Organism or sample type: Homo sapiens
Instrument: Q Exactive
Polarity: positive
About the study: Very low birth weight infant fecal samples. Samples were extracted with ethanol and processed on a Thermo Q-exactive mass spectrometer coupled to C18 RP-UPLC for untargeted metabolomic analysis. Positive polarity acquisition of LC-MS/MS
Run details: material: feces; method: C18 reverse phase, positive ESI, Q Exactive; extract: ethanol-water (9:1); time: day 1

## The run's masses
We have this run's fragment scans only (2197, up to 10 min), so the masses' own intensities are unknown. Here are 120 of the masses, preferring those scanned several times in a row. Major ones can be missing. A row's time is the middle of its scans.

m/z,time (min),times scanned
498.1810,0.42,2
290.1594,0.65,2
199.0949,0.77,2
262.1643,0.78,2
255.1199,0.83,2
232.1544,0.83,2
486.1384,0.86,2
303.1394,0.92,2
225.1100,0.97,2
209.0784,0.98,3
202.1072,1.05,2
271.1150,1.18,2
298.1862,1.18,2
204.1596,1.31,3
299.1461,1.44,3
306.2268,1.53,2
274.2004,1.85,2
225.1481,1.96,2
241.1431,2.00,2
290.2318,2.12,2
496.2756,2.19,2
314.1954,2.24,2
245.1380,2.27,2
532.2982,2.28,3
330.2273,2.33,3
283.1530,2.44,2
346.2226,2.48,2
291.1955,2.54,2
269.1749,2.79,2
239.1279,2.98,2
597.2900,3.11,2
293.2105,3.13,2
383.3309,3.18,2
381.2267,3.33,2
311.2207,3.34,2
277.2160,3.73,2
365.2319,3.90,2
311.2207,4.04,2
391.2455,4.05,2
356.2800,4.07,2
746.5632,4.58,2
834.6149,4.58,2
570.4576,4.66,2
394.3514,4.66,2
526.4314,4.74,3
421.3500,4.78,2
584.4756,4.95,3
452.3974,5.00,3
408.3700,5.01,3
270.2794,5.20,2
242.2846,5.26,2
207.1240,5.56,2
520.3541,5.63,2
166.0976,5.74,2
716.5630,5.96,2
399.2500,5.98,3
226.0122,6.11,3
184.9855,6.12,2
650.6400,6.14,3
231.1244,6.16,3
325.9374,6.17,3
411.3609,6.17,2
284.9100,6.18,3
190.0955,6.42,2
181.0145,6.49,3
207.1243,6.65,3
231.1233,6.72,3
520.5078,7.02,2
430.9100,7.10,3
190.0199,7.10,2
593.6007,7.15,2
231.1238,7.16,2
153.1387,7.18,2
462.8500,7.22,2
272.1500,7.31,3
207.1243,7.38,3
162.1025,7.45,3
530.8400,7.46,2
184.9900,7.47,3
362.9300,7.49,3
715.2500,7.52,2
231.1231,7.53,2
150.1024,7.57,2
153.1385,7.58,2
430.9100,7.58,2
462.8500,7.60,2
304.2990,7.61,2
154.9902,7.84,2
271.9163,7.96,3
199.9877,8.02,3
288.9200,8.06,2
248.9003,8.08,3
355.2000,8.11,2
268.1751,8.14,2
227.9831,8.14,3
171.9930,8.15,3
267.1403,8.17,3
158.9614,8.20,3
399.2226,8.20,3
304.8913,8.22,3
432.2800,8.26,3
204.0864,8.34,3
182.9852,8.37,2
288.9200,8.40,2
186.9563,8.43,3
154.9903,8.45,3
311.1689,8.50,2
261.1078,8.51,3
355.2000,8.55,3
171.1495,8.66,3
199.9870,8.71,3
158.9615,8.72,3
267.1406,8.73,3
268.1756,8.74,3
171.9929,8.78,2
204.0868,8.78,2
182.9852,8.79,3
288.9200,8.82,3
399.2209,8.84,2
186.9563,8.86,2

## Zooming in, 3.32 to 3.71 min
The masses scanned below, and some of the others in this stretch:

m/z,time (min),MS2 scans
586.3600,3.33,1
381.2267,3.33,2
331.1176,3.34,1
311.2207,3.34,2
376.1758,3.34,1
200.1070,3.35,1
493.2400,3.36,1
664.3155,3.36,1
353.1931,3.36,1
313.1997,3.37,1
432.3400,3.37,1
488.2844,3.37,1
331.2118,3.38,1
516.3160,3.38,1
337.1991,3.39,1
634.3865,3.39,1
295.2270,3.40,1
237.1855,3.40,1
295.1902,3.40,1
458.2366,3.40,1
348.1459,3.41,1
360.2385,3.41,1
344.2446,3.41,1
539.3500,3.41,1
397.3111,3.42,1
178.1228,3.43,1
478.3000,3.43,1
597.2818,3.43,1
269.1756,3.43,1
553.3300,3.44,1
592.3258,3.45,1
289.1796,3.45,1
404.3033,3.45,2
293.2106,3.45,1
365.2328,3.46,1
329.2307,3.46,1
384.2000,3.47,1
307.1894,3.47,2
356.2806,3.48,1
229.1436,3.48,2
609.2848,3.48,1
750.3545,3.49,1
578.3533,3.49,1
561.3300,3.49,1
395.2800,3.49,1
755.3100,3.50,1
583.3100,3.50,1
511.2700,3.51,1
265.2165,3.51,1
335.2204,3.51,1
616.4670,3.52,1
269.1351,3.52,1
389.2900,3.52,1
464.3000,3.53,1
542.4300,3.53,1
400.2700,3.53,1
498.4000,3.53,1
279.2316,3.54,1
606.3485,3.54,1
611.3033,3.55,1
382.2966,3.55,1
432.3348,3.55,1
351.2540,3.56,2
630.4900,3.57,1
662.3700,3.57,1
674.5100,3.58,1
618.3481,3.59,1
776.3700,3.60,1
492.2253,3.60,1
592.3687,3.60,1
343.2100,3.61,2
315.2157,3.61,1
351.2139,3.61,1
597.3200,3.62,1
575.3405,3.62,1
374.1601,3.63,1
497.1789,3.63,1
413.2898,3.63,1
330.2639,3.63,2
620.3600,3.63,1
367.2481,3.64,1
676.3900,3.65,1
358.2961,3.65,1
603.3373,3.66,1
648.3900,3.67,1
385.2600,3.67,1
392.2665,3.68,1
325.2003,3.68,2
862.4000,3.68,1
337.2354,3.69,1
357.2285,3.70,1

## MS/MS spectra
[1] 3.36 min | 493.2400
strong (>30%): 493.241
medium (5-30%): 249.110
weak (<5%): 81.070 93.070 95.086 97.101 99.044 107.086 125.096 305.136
Ion C24H38NaO9+, likely [M+Na]+ of C24H38O9; structure open.
Peaks: 81.070 = C6H9+; 93.070 = C7H9+; 95.086 = C7H11+; 97.101 = C7H13+; 99.044 = C5H7O2+; 107.086 = C8H11+; 125.096 = C8H13O+; 249.110 = C12H18NaO4+; 305.136 = C15H22NaO5+; 493.241 = C24H38NaO9+ precursor

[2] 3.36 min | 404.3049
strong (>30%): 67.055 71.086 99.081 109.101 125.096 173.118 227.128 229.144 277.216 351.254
Low-mass fragments fit 109.101 C8H13+, 71.086 C5H11+, 67.055 C5H7+. Formula: undetermined. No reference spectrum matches.

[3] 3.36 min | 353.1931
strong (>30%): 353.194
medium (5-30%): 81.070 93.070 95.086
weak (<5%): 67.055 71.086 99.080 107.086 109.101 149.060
Best ion formula, uncertain: C19H29O6+. This scan alone may not settle the call.
Peaks: 67.055 = C5H7+; 71.086 = C5H11+; 81.070 = C6H9+; 93.070 = C7H9+; 95.086 = C7H11+; 99.080 = C6H11O+; 107.086 = C8H11+; 109.101 = C8H13+; 149.060 = C9H9O2+; 353.194 = C19H29O6+ precursor

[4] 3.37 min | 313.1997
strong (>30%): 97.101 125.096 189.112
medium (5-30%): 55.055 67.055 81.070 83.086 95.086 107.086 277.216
Best ion formula, uncertain: C17H29O5+.
Peaks: 55.055 = C4H7+; 67.055 = C5H7+; 81.070 = C6H9+; 83.086 = C6H11+; 95.086 = C7H11+; 97.101 = C7H13+; 107.086 = C8H11+; 125.096 = C8H13O+; 189.112 = C9H17O4+

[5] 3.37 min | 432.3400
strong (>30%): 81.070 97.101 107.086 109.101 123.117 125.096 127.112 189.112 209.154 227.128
Low-mass fragments fit 123.117 C9H15+, 109.101 C8H13+, 107.086 C8H11+, 97.101 C7H13+, 81.070 C6H9+. Formula: undetermined. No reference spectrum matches.

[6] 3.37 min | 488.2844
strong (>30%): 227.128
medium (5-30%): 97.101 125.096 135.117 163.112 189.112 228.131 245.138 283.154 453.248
Comes out with scan 1, and the two masses fit one molecule, C24H38O9, as [M+Na]+ there and [M+NH4]+ here. That would make the ion C24H42NO9+.
Peaks: 97.101 = C7H13+; 125.096 = C8H13O+; 135.117 = C10H15+; 163.112 = C11H15O+; 189.112 = C9H17O4+; 227.128 = C12H19O4+; 245.138 = C12H21O5+; 283.154 = C15H23O5+; 453.248 = C24H37O8+ loss of H2O + NH3

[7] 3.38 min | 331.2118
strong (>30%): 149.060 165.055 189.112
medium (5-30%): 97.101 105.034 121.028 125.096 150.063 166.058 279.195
Ion C17H31O6+, likely [M+H]+ of C17H30O6; structure open.
Peaks: 97.101 = C7H13+; 105.034 = C7H5O+; 121.028 = C7H5O2+; 125.096 = C8H13O+; 149.060 = C9H9O2+; 165.055 = C9H9O3+; 189.112 = C9H17O4+

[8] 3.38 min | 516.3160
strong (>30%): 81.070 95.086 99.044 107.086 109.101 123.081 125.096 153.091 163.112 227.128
Best ion formula, uncertain: C26H46NO9+.
Peaks: 81.070 = C6H9+; 95.086 = C7H11+; 99.044 = C5H7O2+; 107.086 = C8H11+; 109.101 = C8H13+; 123.081 = C8H11O+; 125.096 = C8H13O+; 153.091 = C9H13O2+; 163.112 = C11H15O+; 227.128 = C12H19O4+
Possible structures for C26H42O9 [M+NH4]+ (probability): Pseudomonic acid D, CC(=CC(=O)OCCCCC=CCCC(=O)O)CC1OCC(CC2OC2C(C)C(C)O)C(O)C1O, p=43%; not listed, p=57%

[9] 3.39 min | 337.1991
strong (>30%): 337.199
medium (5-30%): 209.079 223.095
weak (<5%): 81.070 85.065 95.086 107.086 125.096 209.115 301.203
Best ion formula, uncertain: C19H29O5+. This scan alone may not settle the call.
Peaks: 81.070 = C6H9+; 85.065 = C5H9O+; 95.086 = C7H11+; 107.086 = C8H11+; 125.096 = C8H13O+; 337.199 = C19H29O5+ precursor

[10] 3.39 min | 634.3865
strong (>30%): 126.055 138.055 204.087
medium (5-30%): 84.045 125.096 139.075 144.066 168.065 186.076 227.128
Low-mass fragments fit 144.066 C6H10NO3+, 84.045 C4H6NO+. Possible markers: 84.045 (glutamate or glutamine fragment). Candidate ion formulas, none certain: C35H57NO7P+ 0.38. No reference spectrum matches.

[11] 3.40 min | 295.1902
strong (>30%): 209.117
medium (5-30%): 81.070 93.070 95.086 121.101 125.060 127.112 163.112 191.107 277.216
Ion C17H27O4+, likely [M+H]+ of C17H26O4; structure open.
Peaks: 81.070 = C6H9+; 93.070 = C7H9+; 95.086 = C7H11+; 121.101 = C9H13+; 125.060 = C7H9O2+; 127.112 = C8H15O+; 163.112 = C11H15O+; 191.107 = C12H15O2+; 209.117 = C12H17O3+ loss of C5H10O

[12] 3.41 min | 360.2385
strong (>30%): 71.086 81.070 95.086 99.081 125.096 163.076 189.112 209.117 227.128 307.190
Tentatively the lipid FA 18:3;O4 (C18H30O6, [M+NH4]+).
Peaks: 71.086 = C5H11+; 81.070 = C6H9+; 95.086 = C7H11+; 99.081 = C6H11O+; 125.096 = C8H13O+; 163.076 = C10H11O2+; 189.112 = C9H17O4+; 227.128 = C12H19O4+; 307.190 = C18H27O4+ loss of 2 H2O + NH3

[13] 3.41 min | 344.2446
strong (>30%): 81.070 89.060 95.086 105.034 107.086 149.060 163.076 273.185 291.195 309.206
Ion C18H34NO5+, likely [M+NH4]+ of C18H30O5; structure open.
Peaks: 81.070 = C6H9+; 95.086 = C7H11+; 105.034 = C7H5O+; 107.086 = C8H11+; 149.060 = C9H9O2+; 163.076 = C10H11O2+; 273.185 = C18H25O2+; 291.195 = C18H27O3+ loss of 2 H2O + NH3; 309.206 = C18H29O4+ loss of H2O + NH3

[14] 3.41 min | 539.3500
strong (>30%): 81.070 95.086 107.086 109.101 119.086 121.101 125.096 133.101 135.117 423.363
Best ion formula, uncertain: C30H52O6P+.
Peaks: 81.070 = C6H9+; 95.086 = C7H11+; 107.086 = C8H11+; 109.101 = C8H13+; 119.086 = C9H11+; 121.101 = C9H13+; 125.096 = C8H13O+; 133.101 = C10H13+; 135.117 = C10H15+

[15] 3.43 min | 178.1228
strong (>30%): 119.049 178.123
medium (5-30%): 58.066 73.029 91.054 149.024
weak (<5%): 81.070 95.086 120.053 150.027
Ion C11H16NO+, likely [M]+ of C11H16NO; structure open.
Peaks: 58.066 = C3H8N+; 81.070 = C6H9+ loss of C5H7NO; 91.054 = C7H7+ loss of C4H9NO; 95.086 = C7H11+ loss of C4H5NO; 119.049 = C8H7O+ loss of C3H9N; 178.123 = C11H16NO+ precursor

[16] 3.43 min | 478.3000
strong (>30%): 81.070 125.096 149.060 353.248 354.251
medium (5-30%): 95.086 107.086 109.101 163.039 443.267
Composition C23H44NO9+; not identified further. This scan alone may not settle the call.
Peaks: 81.070 = C6H9+; 95.086 = C7H11+; 107.086 = C8H11+; 109.101 = C8H13+; 125.096 = C8H13O+; 149.060 = C9H9O2+; 163.039 = C9H7O3+; 443.267 = C23H39O8+ loss of H2O + NH3

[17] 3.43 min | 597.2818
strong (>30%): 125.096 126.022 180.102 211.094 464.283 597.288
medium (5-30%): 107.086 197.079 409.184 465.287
Low-mass fragments fit 107.086 C8H11+. Formula: undetermined. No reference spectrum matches.

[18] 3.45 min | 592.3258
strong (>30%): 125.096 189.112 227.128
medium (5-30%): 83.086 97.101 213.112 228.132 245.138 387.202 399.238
Low-mass fragments fit 97.101 C7H13+, 83.086 C6H11+. Candidate ion formulas, none certain: C35H46NO7+ 0.16. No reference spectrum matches.

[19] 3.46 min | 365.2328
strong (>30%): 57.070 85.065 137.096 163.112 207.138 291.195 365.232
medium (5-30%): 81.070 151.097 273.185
Composition C21H33O5+; not identified further. This scan alone may not settle the call.
Peaks: 57.070 = C4H9+; 81.070 = C6H9+; 85.065 = C5H9O+; 137.096 = C9H13O+; 151.097 = C6H15O4+; 163.112 = C11H15O+; 207.138 = C13H19O2+; 273.185 = C18H25O2+ loss of C3H8O3; 291.195 = C18H27O3+ loss of C3H6O2; 365.232 = C21H33O5+ precursor

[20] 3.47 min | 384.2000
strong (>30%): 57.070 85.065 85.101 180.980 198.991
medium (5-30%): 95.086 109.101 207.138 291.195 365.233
Low-mass fragments fit 109.101 C8H13+, 95.086 C7H11+, 85.101 C6H13+, 57.070 C4H9+. Formula: undetermined. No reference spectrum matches.

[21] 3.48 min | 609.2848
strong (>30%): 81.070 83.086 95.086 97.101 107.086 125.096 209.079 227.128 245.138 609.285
Low-mass fragments fit 107.086 C8H11+, 97.101 C7H13+, 95.086 C7H11+, 83.086 C6H11+, 81.070 C6H9+. Formula: undetermined. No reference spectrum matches.

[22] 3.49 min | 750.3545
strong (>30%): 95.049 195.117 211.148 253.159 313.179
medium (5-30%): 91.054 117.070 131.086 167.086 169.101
Ion C34H56NO17+, likely [M+NH4]+ of C34H52O17; structure open.
Peaks: 91.054 = C7H7+; 95.049 = C6H7O+; 117.070 = C9H9+; 131.086 = C10H11+; 167.086 = C13H11+; 169.101 = C13H13+; 195.117 = C15H15+; 211.148 = C16H19+; 253.159 = C18H21O+; 313.179 = C20H25O3+

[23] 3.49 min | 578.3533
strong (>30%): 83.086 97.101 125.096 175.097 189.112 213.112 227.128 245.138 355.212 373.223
Best ion formula, uncertain: C28H52NO11+.
Peaks: 83.086 = C6H11+; 97.101 = C7H13+; 125.096 = C8H13O+; 175.097 = C8H15O4+; 189.112 = C9H17O4+; 213.112 = C11H17O4+; 227.128 = C12H19O4+; 245.138 = C12H21O5+; 355.212 = C19H31O6+; 373.223 = C19H33O7+

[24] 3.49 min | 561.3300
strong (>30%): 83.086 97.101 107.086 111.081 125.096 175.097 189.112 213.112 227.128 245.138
Best ion formula, uncertain: C28H49O11+.
Peaks: 83.086 = C6H11+; 97.101 = C7H13+; 107.086 = C8H11+; 111.081 = C7H11O+; 125.096 = C8H13O+; 175.097 = C8H15O4+; 189.112 = C9H17O4+; 213.112 = C11H17O4+; 227.128 = C12H19O4+; 245.138 = C12H21O5+

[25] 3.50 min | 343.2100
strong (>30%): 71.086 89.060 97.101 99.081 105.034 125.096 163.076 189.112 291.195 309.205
Best ion formula, uncertain: C18H31O6+. This scan alone may not settle the call.
Peaks: 71.086 = C5H11+; 89.060 = C4H9O2+; 97.101 = C7H13+; 99.081 = C6H11O+; 105.034 = C7H5O+; 125.096 = C8H13O+; 163.076 = C10H11O2+; 189.112 = C9H17O4+

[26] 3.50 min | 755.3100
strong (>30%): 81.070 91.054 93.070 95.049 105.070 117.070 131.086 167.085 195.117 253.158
Comes out with scan 22, and together they fit one molecule, C34H52O17, as [M+NH4]+ there and [M+Na]+ here. So this ion is probably C34H52NaO17+.
Peaks: 81.070 = C6H9+; 91.054 = C7H7+; 93.070 = C7H9+; 95.049 = C6H7O+; 105.070 = C8H9+; 117.070 = C9H9+; 131.086 = C10H11+; 167.085 = C13H11+; 195.117 = C15H15+; 253.158 = C18H21O+

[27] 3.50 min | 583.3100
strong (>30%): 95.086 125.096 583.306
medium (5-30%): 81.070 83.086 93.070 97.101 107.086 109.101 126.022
Best ion formula, uncertain: C28H48NaO11+.
Peaks: 81.070 = C6H9+; 83.086 = C6H11+; 93.070 = C7H9+; 95.086 = C7H11+; 97.101 = C7H13+; 107.086 = C8H11+; 109.101 = C8H13+; 125.096 = C8H13O+; 583.306 = C28H48NaO11+ precursor

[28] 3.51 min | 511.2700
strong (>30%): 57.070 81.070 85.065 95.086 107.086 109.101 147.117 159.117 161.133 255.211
Low-mass fragments fit 161.133 C12H17+, 159.117 C12H15+, 147.117 C11H15+, 109.101 C8H13+, 107.086 C8H11+, 95.086 C7H11+, 81.070 C6H9+, 57.070 C4H9+. Candidate ion formulas, none certain: C30H39O7+ 0.30. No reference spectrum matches.

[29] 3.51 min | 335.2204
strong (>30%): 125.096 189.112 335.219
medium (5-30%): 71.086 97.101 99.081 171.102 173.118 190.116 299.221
Best ion formula, uncertain: C18H32NaO4+. The call may need more than this one scan.
Peaks: 71.086 = C5H11+; 97.101 = C7H13+; 99.081 = C6H11O+; 125.096 = C8H13O+; 171.102 = C9H15O3+; 173.118 = C9H17O3+; 189.112 = C9H17O4+; 335.219 = C18H32NaO4+ precursor

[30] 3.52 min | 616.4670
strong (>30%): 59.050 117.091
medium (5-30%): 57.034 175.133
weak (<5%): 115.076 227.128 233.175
[M+NH4]+ of C30H62O11, probably PPG (10), CC(O)COC(C)COC(C)COC(C)COC(C)COC(C)COC(C)COC(C)COC(C)COC(C)CO. Class: Organooxygen compounds.
Peaks: 57.034 = C3H5O+; 59.050 = C3H7O+; 115.076 = C6H11O2+; 117.091 = C6H13O2+; 175.133 = C9H19O3+; 233.175 = C12H25O4+
Possible structures for C30H62O11 [M+NH4]+ (probability): PPG (10), CC(O)COC(C)COC(C)COC(C)COC(C)COC(C)COC(C)COC(C)COC(C)COC(C)CO, p=81%; CC(O)COC(C)COC(C)COC(C)COC(C)COCC(C)OCC(C)OCC(C)OCC(C)OCC(C)O, p=6%; not listed, p=13%

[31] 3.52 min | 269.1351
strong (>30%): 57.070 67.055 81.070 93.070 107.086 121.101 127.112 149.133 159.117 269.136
Best ion formula, uncertain: C12H22NaO5+.
Peaks: 57.070 = C4H9+; 67.055 = C5H7+; 81.070 = C6H9+; 93.070 = C7H9+; 107.086 = C8H11+; 121.101 = C9H13+; 127.112 = C8H15O+; 149.133 = C11H17+; 269.136 = C12H22NaO5+ precursor

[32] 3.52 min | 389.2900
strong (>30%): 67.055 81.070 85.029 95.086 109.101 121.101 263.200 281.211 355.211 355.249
Ion C21H41O6+, likely [M+H]+ of C21H40O6; structure open. This scan alone may not settle the call.
Peaks: 67.055 = C5H7+; 81.070 = C6H9+; 85.029 = C4H5O2+; 95.086 = C7H11+; 109.101 = C8H13+; 121.101 = C9H13+; 355.249 = C20H35O5+

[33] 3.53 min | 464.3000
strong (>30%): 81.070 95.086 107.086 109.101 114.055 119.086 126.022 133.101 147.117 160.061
Low-mass fragments fit 147.117 C11H15+, 133.101 C10H13+, 119.086 C9H11+, 114.055 C5H8NO2+, 109.101 C8H13+, 107.086 C8H11+, 95.086 C7H11+, 81.070 C6H9+. Formula: undetermined. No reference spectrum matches.

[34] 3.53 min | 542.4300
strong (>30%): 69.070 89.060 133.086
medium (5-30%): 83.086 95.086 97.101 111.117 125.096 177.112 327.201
Ion C27H60NO9+, likely [M+NH4]+ of C27H56O9; structure open.
Peaks: 69.070 = C5H9+; 83.086 = C6H11+; 89.060 = C4H9O2+; 95.086 = C7H11+; 97.101 = C7H13+; 111.117 = C8H15+; 125.096 = C8H13O+; 133.086 = C6H13O3+; 177.112 = C8H17O4+; 327.201 = C14H31O8+
Possible structures for C27H56O9 [M+NH4]+ (probability): CCCCCCCCCCCC(O)COCCOCCOCCOCCOCCOCCOCCO (in silico), p=9%; CCCCCCCCCCCCOCOCCOCCOCCOCCOCCOCCOCCO, p=5%; not listed, p=86%

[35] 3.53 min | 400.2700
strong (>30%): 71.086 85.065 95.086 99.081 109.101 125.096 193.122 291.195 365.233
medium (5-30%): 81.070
Ion C21H38NO6+, likely [M+NH4]+ of C21H34O6; structure open.
Peaks: 71.086 = C5H11+; 81.070 = C6H9+; 85.065 = C5H9O+; 95.086 = C7H11+; 99.081 = C6H11O+; 109.101 = C8H13+; 125.096 = C8H13O+; 193.122 = C12H17O2+; 291.195 = C18H27O3+; 365.233 = C21H33O5+ loss of H2O + NH3

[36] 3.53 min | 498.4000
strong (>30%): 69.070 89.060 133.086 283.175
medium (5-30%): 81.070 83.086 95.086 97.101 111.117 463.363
Ion C25H56NO8+, likely [M+NH4]+ of C25H52O8; structure open.
Peaks: 69.070 = C5H9+; 81.070 = C6H9+; 83.086 = C6H11+; 89.060 = C4H9O2+; 95.086 = C7H11+; 97.101 = C7H13+; 111.117 = C8H15+; 133.086 = C6H13O3+; 283.175 = C12H27O7+; 463.363 = C25H51O7+ loss of H2O + NH3
Possible structures for C25H52O8 [M+NH4]+ (probability): CCCCCCCCCCCC(O)COCCOCCOCCOCCOCCOCCO (in silico), p=10%; CCCCCCCCCCCOCCOCCOCCOCCOCCOCCOCCO, p=4%; not listed, p=86%

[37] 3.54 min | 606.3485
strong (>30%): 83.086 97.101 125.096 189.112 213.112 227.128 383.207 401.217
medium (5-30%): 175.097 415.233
Best ion formula, uncertain: C29H52NO12+.
Peaks: 83.086 = C6H11+; 97.101 = C7H13+; 125.096 = C8H13O+; 175.097 = C8H15O4+; 189.112 = C9H17O4+; 213.112 = C11H17O4+; 227.128 = C12H19O4+; 383.207 = C20H31O7+; 401.217 = C20H33O8+; 415.233 = C21H35O8+

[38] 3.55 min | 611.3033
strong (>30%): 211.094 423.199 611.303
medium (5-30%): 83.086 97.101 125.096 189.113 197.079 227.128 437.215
Low-mass fragments fit 97.101 C7H13+, 83.086 C6H11+. Formula: undetermined. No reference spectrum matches.

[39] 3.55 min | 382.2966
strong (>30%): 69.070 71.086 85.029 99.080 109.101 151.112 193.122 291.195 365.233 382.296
Best ion formula, uncertain: C22H40NO4+.
Peaks: 69.070 = C5H9+; 71.086 = C5H11+; 85.029 = C4H5O2+; 99.080 = C6H11O+; 109.101 = C8H13+; 151.112 = C10H15O+; 193.122 = C12H17O2+; 382.296 = C22H40NO4+ precursor

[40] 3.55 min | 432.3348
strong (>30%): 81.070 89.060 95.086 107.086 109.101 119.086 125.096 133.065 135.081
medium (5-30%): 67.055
Low-mass fragments fit 119.086 C9H11+, 109.101 C8H13+, 107.086 C8H11+, 95.086 C7H11+, 89.060 C4H9O2+, 81.070 C6H9+, 67.055 C5H7+. Possible markers: 89.060 (polyethylene glycol unit). Candidate ion formulas, none certain: C23H46NO6+ 0.29. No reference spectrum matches.

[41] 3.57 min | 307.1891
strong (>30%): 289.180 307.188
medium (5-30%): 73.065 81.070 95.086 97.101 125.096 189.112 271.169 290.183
Elutes with scan 12, and together they fit one molecule, C18H30O6, as [M+NH4]+ there and [M+H-2H2O]+ here. So this ion is probably C18H27O4+.
Peaks: 81.070 = C6H9+; 95.086 = C7H11+; 97.101 = C7H13+; 125.096 = C8H13O+; 189.112 = C9H17O4+; 271.169 = C18H23O2+ loss of 2 H2O; 289.180 = C18H25O3+ loss of H2O; 307.188 = C18H27O4+ precursor

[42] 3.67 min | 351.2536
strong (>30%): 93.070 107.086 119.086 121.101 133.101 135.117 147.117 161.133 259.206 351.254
Ion C21H35O4+, likely [M+H]+ of C21H34O4; structure open.
Peaks: 93.070 = C7H9+; 107.086 = C8H11+; 119.086 = C9H11+; 121.101 = C9H13+; 133.101 = C10H13+; 135.117 = C10H15+; 147.117 = C11H15+; 161.133 = C12H17+; 259.206 = C18H27O+ loss of C3H8O3; 351.254 = C21H35O4+ precursor

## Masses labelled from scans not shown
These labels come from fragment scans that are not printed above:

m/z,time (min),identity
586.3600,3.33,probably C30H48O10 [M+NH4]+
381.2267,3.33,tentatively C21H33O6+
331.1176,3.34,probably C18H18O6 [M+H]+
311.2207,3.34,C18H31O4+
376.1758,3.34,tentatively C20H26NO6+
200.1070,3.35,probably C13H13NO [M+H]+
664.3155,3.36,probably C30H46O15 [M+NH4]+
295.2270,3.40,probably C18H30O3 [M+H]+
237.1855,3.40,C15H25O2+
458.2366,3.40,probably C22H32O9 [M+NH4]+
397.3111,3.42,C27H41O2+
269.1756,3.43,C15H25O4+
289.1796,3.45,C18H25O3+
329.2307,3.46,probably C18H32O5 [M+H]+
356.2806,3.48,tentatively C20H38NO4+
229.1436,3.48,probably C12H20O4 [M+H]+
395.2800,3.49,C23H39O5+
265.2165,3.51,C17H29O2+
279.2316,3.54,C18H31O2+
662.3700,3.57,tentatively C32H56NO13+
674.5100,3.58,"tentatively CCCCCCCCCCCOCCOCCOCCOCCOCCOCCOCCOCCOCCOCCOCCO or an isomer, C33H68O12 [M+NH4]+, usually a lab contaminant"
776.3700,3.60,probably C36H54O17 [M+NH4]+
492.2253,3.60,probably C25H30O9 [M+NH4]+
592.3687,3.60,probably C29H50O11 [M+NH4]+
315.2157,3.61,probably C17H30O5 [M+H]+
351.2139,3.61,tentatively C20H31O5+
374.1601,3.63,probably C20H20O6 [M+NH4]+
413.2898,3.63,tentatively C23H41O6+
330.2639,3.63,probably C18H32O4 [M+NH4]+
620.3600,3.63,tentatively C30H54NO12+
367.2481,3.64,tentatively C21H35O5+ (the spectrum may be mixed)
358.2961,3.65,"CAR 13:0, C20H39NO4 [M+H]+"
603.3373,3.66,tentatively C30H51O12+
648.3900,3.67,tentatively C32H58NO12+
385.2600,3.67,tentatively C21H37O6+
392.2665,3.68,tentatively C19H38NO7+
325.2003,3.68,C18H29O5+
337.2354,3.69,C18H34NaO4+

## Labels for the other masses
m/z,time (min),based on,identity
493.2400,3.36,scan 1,probably C24H38O9 [M+Na]+
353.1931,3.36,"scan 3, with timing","tentatively C19H29O6+, though it may just be [M+Na]+ of the molecule that gives 331.2118 (C17H30O6)"
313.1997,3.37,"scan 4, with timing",probably [M+H-H2O]+ of the molecule that gives 331.2118 (C17H30O6)
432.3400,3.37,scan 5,unknown
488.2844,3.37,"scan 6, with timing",probably [M+NH4]+ of the molecule that gives 493.2400 (C24H38O9)
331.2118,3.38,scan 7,probably C17H30O6 [M+H]+
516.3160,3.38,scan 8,tentatively C26H46NO9+
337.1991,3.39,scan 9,tentatively C19H29O5+
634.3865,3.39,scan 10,unknown
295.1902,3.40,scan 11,probably C17H26O4 [M+H]+
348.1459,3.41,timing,probably [M+NH4]+ of the molecule that gives 331.1176 (C18H18O6)
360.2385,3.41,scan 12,"tentatively FA 18:3;O4, C18H30O6 [M+NH4]+"
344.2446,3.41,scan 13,probably C18H30O5 [M+NH4]+
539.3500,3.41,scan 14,tentatively C30H52O6P+
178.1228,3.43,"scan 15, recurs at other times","probably C11H16NO [M]+ (perhaps background, or a peak's tail)"
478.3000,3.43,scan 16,probably C23H44NO9+
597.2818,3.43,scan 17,unknown
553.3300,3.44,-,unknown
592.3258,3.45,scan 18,unknown
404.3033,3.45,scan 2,unknown
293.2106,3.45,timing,probably [M+H-2H2O]+ of the molecule that gives 329.2307 (C18H32O5)
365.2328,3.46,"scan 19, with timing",probably [M+H-H2O]+ of the molecule that gives 400.2700 (C21H34O6)
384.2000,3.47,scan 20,unknown
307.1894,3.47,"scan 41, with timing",probably [M+H-2H2O]+ of the molecule that gives 360.2385 (tentatively FA 18:3;O4)
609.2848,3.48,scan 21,unknown
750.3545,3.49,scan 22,probably C34H52O17 [M+NH4]+
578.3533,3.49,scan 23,tentatively C28H52NO11+
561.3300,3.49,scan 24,tentatively C28H49O11+
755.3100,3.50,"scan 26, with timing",probably [M+Na]+ of the molecule that gives 750.3545 (C34H52O17)
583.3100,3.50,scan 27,tentatively C28H48NaO11+
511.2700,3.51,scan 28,unknown
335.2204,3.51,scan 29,tentatively C18H32NaO4+
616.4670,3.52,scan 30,"likely PPG (10), C30H62O11 [M+NH4]+, usually a lab contaminant"
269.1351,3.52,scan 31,tentatively C12H22NaO5+
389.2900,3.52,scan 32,probably C21H40O6 [M+H]+
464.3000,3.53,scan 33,unknown
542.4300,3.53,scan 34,probably C27H56O9 [M+NH4]+
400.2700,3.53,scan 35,probably C21H34O6 [M+NH4]+
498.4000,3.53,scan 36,probably C25H52O8 [M+NH4]+
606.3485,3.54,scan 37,tentatively C29H52NO12+
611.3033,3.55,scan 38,unknown
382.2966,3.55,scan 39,tentatively C22H40NO4+
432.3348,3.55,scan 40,unknown
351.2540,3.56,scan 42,probably C21H34O4 [M+H]+
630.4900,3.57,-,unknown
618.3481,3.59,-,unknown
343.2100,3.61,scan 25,tentatively C18H31O6+
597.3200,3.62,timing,probably [M+Na]+ of the molecule that gives 592.3687 (C29H50O11)
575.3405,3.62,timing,probably [M+H]+ of the molecule that gives 592.3687 (C29H50O11)
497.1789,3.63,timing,probably [M+Na]+ of the molecule that gives 492.2253 (C25H30O9)
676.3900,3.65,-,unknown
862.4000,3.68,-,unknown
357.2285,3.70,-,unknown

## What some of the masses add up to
- At 3.34 min, 2 masses probably come from one molecule, C18H18O6: 331.1176 [M+H]+ and 348.1459 [M+NH4]+.
- At 3.36 min, 2 masses probably come from one molecule, C24H38O9: 493.2400 [M+Na]+ and 488.2844 [M+NH4]+.
- At 3.38 min, 2 masses probably come from one molecule, C17H30O6: 331.2118 [M+H]+ and 313.1997 [M+H-H2O]+.
- At 3.41 min, 2 masses probably come from one molecule, tentatively FA 18:3;O4 (C18H30O6): 360.2385 [M+NH4]+ and 307.1894 [M+H-2H2O]+.
- At 3.46 min, 2 masses probably come from one molecule, C18H32O5: 329.2307 [M+H]+ and 293.2106 [M+H-2H2O]+.
- At 3.49 min, 2 masses probably come from one molecule, C34H52O17: 750.3545 [M+NH4]+ and 755.3100 [M+Na]+.
- At 3.53 min, 2 masses probably come from one molecule, C21H34O6: 400.2700 [M+NH4]+ and 365.2328 [M+H-H2O]+.
- At 3.60 min, 2 masses probably come from one molecule, C25H30O9: 492.2253 [M+NH4]+ and 497.1789 [M+Na]+.
- At 3.60 min, 3 masses probably come from one molecule, C29H50O11: 592.3687 [M+NH4]+, 575.3405 [M+H]+ and 597.3200 [M+Na]+.